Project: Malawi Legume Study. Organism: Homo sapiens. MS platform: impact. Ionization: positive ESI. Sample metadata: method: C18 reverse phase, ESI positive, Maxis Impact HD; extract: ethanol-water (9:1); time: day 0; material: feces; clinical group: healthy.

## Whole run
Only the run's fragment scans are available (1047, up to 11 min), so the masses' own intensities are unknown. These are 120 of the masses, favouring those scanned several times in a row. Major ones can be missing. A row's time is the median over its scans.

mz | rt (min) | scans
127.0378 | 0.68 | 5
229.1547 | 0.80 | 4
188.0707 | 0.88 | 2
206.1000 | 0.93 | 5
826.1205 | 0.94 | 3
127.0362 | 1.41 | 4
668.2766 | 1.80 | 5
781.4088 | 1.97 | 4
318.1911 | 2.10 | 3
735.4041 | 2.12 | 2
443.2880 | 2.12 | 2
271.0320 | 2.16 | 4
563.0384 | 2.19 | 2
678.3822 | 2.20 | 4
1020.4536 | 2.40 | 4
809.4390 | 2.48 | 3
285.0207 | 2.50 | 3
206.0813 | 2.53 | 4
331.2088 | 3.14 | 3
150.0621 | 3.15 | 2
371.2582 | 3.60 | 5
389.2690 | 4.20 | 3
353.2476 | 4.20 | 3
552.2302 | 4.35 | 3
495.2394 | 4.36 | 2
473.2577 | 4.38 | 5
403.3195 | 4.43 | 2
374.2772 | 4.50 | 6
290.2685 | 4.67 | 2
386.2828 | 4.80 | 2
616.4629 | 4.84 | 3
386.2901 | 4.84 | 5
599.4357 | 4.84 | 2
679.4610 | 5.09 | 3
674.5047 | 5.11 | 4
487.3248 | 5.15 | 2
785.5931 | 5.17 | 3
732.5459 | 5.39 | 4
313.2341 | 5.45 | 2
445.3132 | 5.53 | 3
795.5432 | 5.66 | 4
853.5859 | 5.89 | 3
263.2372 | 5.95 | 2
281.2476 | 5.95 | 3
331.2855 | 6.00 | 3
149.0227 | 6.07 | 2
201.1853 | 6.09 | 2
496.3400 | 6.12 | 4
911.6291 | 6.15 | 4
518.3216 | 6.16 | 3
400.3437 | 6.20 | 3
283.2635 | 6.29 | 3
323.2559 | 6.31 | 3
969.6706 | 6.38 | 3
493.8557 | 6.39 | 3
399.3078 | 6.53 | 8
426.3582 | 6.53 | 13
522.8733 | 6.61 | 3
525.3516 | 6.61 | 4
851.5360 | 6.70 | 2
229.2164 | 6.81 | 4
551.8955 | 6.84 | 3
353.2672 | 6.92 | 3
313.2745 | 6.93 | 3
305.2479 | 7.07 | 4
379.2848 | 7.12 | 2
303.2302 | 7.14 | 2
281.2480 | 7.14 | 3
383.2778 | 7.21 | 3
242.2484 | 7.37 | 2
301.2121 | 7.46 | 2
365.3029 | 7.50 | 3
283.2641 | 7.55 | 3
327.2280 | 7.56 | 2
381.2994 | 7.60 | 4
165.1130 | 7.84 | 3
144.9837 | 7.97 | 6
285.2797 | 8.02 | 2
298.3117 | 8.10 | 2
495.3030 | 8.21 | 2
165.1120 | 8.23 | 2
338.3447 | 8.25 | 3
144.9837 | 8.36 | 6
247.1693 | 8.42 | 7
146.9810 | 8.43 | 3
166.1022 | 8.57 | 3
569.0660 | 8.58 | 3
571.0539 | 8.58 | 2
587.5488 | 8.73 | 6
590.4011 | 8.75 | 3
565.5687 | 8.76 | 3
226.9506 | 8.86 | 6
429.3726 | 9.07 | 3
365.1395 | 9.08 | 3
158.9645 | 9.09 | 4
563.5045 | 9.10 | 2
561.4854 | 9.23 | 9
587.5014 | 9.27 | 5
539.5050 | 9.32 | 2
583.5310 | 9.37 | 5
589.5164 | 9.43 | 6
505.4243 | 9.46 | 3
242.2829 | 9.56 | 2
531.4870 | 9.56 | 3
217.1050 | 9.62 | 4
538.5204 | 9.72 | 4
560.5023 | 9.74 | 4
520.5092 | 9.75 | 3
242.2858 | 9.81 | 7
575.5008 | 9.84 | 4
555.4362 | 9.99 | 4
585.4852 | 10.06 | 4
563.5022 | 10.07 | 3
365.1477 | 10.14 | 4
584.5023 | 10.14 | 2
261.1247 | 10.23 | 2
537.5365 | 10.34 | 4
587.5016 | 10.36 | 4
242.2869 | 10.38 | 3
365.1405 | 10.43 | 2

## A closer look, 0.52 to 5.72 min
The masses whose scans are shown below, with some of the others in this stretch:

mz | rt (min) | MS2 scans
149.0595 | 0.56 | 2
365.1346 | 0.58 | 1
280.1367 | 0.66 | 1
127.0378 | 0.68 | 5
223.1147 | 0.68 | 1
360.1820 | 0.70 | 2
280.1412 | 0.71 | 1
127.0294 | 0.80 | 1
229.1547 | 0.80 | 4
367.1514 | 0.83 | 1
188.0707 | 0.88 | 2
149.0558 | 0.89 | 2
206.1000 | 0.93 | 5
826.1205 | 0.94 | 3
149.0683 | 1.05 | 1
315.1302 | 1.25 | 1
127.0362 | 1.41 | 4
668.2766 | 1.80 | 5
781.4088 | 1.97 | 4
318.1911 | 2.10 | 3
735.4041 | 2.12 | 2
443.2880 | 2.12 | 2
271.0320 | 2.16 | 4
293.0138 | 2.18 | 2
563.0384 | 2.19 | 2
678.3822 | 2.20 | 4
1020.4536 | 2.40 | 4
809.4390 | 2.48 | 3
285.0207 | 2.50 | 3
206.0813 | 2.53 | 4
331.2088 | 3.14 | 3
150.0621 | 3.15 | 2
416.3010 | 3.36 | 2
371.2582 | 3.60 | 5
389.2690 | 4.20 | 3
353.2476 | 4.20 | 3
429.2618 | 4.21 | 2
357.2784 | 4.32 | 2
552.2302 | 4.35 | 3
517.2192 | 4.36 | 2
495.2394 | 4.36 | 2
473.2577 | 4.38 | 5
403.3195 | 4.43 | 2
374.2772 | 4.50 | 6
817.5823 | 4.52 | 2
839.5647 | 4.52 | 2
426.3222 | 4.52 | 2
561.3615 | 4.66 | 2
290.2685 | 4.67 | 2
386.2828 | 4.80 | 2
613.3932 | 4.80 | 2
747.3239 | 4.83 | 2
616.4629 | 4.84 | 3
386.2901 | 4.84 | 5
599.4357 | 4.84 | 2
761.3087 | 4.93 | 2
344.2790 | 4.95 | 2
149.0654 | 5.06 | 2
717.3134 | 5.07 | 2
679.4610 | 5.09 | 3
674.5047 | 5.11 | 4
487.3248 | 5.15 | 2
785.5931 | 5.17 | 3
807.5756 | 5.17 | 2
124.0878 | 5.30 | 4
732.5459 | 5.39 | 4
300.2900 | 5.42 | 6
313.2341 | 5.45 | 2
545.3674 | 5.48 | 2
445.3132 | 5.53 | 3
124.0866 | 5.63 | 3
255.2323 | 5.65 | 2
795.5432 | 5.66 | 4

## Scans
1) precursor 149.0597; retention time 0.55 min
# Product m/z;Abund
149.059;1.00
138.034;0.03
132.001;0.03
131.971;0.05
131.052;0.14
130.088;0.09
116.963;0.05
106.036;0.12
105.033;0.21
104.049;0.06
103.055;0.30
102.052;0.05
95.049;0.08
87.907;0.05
Likely formula C9H8O2 ([M+H]+, ion C9H9O2+).

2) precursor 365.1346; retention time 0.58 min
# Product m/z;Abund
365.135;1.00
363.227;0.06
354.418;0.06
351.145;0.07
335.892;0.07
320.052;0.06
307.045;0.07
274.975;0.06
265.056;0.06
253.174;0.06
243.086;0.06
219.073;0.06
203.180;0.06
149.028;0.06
Best ion formula, uncertain: C20H22NaO5+. Another ion of the same compound would help confirm this.

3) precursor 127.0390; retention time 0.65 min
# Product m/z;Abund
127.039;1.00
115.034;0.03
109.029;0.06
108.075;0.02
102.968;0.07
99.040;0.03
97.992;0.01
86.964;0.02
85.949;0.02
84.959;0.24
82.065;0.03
Best ion formula, uncertain: C6H7O3+.

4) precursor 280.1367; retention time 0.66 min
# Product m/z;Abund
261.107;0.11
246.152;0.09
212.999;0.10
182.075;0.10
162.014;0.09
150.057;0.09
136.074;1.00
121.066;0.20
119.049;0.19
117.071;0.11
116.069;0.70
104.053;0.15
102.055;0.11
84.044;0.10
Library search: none. No confident formula. Fragments with one fitting formula: 121.066 C8H9O+, 116.069 C5H10NO2+, 102.055 C4H8NO2+, 84.044 C4H6NO+.

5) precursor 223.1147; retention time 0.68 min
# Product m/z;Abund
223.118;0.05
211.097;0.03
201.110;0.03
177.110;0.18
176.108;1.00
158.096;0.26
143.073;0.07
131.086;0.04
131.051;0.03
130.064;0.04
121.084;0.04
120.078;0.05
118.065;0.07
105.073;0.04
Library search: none. No confident formula.

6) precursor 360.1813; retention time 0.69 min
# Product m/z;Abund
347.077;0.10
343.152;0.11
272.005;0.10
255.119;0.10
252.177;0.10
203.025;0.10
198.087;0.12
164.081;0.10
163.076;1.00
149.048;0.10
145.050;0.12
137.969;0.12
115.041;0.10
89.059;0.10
Best ion formula, uncertain: C20H26NO5+.
Peak formulas, by exact mass:
  145.050 C6H9O4+
  163.076 C10H11O2+
  252.177 C18H22N+
  343.152 C20H23O5+ loss of NH3

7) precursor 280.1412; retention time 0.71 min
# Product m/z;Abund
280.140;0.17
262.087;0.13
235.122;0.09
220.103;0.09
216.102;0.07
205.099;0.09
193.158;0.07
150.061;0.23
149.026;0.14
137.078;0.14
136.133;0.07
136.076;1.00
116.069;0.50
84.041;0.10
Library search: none. No confident formula.

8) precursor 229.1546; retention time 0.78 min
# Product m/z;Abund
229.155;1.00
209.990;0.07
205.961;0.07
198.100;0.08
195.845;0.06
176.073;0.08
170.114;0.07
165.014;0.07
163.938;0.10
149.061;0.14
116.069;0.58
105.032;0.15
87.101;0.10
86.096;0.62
Likely formula C11H20N2O3 ([M+H]+, ion C11H21N2O3+). Class: Carboxylic acids and derivatives.
Possible structures for C11H20N2O3 [M+H]+ (probability):
  H-Ile-Pro-OH, CCC(C)C(N)C(=O)N1CCCC1C(=O)O 14%
  Leucylproline, CC(C)CC(N)C(=O)N1CCCC1C(=O)O 11%
  none of these 75%
Peak formulas, by exact mass:
  86.096 C5H12N+
  116.069 C5H10NO2+
  229.155 C11H21N2O3+ (precursor)

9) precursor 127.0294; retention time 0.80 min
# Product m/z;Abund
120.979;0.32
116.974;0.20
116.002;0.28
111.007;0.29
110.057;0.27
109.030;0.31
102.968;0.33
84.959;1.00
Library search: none. No confident formula.

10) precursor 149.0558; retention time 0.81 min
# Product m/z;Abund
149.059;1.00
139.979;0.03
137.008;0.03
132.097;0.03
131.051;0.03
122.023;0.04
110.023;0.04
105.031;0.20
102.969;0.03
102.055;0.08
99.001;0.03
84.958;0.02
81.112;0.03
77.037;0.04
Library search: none. No confident formula. Fragments with one fitting formula: 102.055 C4H8NO2+.

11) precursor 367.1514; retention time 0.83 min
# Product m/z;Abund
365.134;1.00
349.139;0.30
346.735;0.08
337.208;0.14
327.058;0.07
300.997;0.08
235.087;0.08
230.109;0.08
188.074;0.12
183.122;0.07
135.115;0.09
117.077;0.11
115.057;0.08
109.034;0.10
The ion is C17H23N2O7+. A better scan would help confirm this.

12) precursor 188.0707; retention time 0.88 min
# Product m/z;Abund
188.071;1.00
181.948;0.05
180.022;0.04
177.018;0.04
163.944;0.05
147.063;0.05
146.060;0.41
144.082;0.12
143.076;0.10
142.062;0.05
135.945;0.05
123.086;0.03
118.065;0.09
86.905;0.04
The ion is C11H10NO2+.

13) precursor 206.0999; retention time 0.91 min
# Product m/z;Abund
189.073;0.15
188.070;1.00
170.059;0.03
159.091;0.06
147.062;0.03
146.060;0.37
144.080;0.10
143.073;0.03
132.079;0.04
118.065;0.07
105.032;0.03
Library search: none. No confident formula. Fragments with one fitting formula: 118.065 C8H8N+.

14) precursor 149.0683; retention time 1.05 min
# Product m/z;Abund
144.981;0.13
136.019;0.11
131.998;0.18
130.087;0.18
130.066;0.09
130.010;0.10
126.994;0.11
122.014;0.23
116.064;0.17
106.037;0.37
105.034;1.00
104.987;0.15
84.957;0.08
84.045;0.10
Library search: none. No confident formula. Fragments with one fitting formula: 84.045 C4H6NO+.

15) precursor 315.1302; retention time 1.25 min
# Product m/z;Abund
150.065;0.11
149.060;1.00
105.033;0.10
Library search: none. Candidate ion formulas, none certain: C12H19N4O6+, score 0.10.

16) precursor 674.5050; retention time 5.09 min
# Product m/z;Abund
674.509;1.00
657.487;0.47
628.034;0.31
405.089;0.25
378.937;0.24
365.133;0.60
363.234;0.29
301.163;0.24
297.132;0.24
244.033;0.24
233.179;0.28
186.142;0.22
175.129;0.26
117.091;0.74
Best ion formula, uncertain: C33H72NO12+. A better scan would help confirm this.

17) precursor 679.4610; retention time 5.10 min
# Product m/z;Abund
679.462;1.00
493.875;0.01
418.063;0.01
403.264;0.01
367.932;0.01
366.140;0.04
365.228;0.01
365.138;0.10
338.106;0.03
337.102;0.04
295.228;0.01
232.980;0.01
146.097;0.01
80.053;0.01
Best ion formula, uncertain: C33H68NaO12+. Another ion of the same compound would help confirm this.

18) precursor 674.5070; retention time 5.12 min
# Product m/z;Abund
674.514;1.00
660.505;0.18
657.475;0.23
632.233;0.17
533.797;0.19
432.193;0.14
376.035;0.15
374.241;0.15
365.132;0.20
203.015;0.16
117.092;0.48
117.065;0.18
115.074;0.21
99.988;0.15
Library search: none. No confident formula. Fragments with one fitting formula: 117.092 C6H13O2+, 117.065 C4H9N2O2+.

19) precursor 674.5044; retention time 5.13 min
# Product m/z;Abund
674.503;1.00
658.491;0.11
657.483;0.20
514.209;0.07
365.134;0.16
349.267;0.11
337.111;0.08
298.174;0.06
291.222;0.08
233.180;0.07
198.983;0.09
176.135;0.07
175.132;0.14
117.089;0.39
Best ion formula, uncertain: C33H72NO12+. A better scan would help confirm this.

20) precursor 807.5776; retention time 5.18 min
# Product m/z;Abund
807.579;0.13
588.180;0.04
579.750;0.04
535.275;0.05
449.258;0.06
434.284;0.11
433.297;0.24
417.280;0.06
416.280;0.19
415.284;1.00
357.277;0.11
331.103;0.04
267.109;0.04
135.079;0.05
Best ion formula, uncertain: C48H80NaO8+.
Peak formulas, by exact mass:
  135.079 C7H12NaO+
  267.109 C10H19O8+
  433.297 C26H41O5+
  807.579 C48H80NaO8+ (precursor)

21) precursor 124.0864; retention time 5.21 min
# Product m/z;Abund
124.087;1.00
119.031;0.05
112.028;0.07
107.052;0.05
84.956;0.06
Best ion formula, uncertain: C6H10N3+.

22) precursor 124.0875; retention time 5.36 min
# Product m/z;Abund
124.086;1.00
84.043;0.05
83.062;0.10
Best ion formula, uncertain: C6H10N3+. A better scan would help confirm this.
Peak formulas, by exact mass:
  83.062 C4H7N2+ loss of C2H3N
  124.086 C6H10N3+ (precursor)

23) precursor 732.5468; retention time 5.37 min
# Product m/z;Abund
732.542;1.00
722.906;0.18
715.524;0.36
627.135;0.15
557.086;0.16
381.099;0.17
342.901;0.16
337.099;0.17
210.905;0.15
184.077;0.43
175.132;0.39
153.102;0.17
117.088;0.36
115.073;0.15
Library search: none. Candidate ion formulas, none certain: C49H70N3O2+, score 0.09. Precursor loses NH3 to 715.524.

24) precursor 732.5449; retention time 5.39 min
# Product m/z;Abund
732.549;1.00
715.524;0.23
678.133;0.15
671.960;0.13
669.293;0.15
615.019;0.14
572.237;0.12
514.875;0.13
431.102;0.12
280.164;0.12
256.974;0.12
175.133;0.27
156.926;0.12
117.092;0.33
Best ion formula, uncertain: C36H78NO13+. A better scan would help confirm this.

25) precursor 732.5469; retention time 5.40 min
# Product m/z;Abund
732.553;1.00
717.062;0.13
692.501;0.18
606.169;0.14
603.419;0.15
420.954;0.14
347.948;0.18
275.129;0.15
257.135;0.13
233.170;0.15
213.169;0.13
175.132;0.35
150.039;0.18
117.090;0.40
Best ion formula, uncertain: C36H78NO13+. Much of the strong signal is not assigned to this ion.

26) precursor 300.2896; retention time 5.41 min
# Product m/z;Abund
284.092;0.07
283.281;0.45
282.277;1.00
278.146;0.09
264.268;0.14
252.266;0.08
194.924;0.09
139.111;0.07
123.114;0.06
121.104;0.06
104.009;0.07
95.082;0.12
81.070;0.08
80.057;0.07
The ion is C18H38NO2+.

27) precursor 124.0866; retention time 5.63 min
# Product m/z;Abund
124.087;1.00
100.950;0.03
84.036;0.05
Best ion formula, uncertain: C6H10N3+. A better scan would help confirm this.

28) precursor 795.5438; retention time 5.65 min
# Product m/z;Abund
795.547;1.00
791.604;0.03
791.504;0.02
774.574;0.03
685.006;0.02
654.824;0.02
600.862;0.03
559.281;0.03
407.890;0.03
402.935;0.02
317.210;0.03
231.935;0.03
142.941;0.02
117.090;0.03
Best ion formula, uncertain: C39H80NaO14+. Another ion of the same compound would help confirm this.

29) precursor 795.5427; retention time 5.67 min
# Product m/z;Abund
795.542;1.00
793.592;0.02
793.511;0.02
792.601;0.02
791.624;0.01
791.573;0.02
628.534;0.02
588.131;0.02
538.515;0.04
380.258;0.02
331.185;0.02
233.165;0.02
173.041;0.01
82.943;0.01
Best ion formula, uncertain: C39H80NaO14+. Another ion of the same compound would help confirm this.

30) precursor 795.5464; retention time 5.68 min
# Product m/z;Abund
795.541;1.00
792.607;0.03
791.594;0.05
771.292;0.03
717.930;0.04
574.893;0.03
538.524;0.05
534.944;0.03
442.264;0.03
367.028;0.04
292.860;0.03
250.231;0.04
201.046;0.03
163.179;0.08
Best ion formula, uncertain: C39H80NaO14+. Another ion of the same compound would help confirm this.

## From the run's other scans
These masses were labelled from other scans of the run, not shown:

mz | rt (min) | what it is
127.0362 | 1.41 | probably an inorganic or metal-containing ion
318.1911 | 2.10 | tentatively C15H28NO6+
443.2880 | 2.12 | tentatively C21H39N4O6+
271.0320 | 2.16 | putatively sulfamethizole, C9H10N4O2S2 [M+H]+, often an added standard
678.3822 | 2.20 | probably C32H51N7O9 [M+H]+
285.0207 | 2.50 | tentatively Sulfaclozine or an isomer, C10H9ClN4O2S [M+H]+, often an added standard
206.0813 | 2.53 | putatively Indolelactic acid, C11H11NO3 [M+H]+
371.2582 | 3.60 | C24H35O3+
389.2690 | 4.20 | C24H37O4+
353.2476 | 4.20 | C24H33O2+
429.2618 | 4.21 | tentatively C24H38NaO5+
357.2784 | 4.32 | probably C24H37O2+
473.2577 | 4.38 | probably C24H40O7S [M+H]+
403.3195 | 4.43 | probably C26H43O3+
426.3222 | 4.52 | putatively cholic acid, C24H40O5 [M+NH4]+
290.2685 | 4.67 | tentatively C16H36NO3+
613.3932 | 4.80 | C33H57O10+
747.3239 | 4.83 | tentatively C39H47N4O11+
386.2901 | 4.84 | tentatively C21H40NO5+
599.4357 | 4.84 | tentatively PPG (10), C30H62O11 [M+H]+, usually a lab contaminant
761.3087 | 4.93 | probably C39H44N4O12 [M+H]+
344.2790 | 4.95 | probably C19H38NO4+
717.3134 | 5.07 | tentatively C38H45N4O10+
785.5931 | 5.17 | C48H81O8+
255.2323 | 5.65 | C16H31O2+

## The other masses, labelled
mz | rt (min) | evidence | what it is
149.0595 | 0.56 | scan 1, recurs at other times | probably C9H8O2 [M+H]+ (perhaps background, or a peak's tail)
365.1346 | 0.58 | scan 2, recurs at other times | tentatively C20H22NaO5+ (perhaps background, or a peak's tail)
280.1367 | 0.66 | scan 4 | not assigned
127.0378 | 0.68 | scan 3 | tentatively C6H7O3+
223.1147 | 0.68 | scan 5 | not assigned
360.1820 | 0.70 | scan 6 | tentatively C20H26NO5+
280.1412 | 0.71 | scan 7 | not assigned
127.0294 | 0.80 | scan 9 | not assigned
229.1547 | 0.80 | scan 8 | probably C11H20N2O3 [M+H]+
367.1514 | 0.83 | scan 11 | probably C17H23N2O7+
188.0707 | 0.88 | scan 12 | probably C11H10NO2+
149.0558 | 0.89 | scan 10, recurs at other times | not assigned (perhaps background, or a peak's tail)
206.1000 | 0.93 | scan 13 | not assigned
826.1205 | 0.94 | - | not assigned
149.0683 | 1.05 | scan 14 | not assigned
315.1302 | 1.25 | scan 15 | not assigned
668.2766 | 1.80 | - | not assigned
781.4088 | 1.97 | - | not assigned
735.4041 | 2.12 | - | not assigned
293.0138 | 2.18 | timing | probably [M+Na]+ of the molecule that gives 271.0320 (putatively sulfamethizole), often an added standard
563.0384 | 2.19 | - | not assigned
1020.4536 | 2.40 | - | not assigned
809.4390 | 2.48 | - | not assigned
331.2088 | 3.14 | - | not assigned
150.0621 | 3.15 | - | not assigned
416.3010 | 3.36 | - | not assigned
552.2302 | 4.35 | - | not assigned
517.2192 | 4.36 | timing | probably [M+2Na-H]+ of the molecule that gives 473.2577 (C24H40O7S)
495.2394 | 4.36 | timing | probably [M+Na]+ of the molecule that gives 473.2577 (C24H40O7S)
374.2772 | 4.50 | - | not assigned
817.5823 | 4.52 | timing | probably [2M+H]+ of the molecule that gives 426.3222 (putatively cholic acid)
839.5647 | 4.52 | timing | probably [2M+Na]+ of the molecule that gives 426.3222 (putatively cholic acid)
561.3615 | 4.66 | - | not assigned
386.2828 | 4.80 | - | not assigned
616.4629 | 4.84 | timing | probably [M+NH4]+ of the molecule that gives 599.4357 (tentatively PPG (10)), usually a lab contaminant
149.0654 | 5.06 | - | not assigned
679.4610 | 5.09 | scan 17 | tentatively C33H68NaO12+
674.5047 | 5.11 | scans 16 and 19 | tentatively C33H72NO12+
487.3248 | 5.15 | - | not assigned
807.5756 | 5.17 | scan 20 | tentatively C48H80NaO8+
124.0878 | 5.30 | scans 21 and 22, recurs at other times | tentatively C6H10N3+ (perhaps background, or a peak's tail)
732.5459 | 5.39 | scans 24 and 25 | tentatively C36H78NO13+
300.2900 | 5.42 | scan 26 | probably C18H38NO2+
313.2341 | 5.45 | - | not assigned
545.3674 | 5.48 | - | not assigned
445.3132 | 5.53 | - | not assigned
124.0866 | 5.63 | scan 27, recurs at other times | tentatively C6H10N3+ (perhaps background, or a peak's tail)
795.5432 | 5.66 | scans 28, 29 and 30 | tentatively C39H80NaO14+

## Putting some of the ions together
- At 2.16 min, 2 masses probably come from one molecule, putatively sulfamethizole (C9H10N4O2S2), often an added standard: 271.0320 [M+H]+ and 293.0138 [M+Na]+.
- At 4.38 min, 3 masses probably come from one molecule, C24H40O7S: 473.2577 [M+H]+, 495.2394 [M+Na]+ and 517.2192 [M+2Na-H]+.
- At 4.52 min, 3 masses probably come from one molecule, putatively cholic acid (C24H40O5): 426.3222 [M+NH4]+, 817.5823 [2M+H]+ and 839.5647 [2M+Na]+.
- At 4.84 min, 2 masses probably come from one molecule, tentatively PPG (10) (C30H62O11), usually a lab contaminant: 599.4357 [M+H]+ and 616.4629 [M+NH4]+.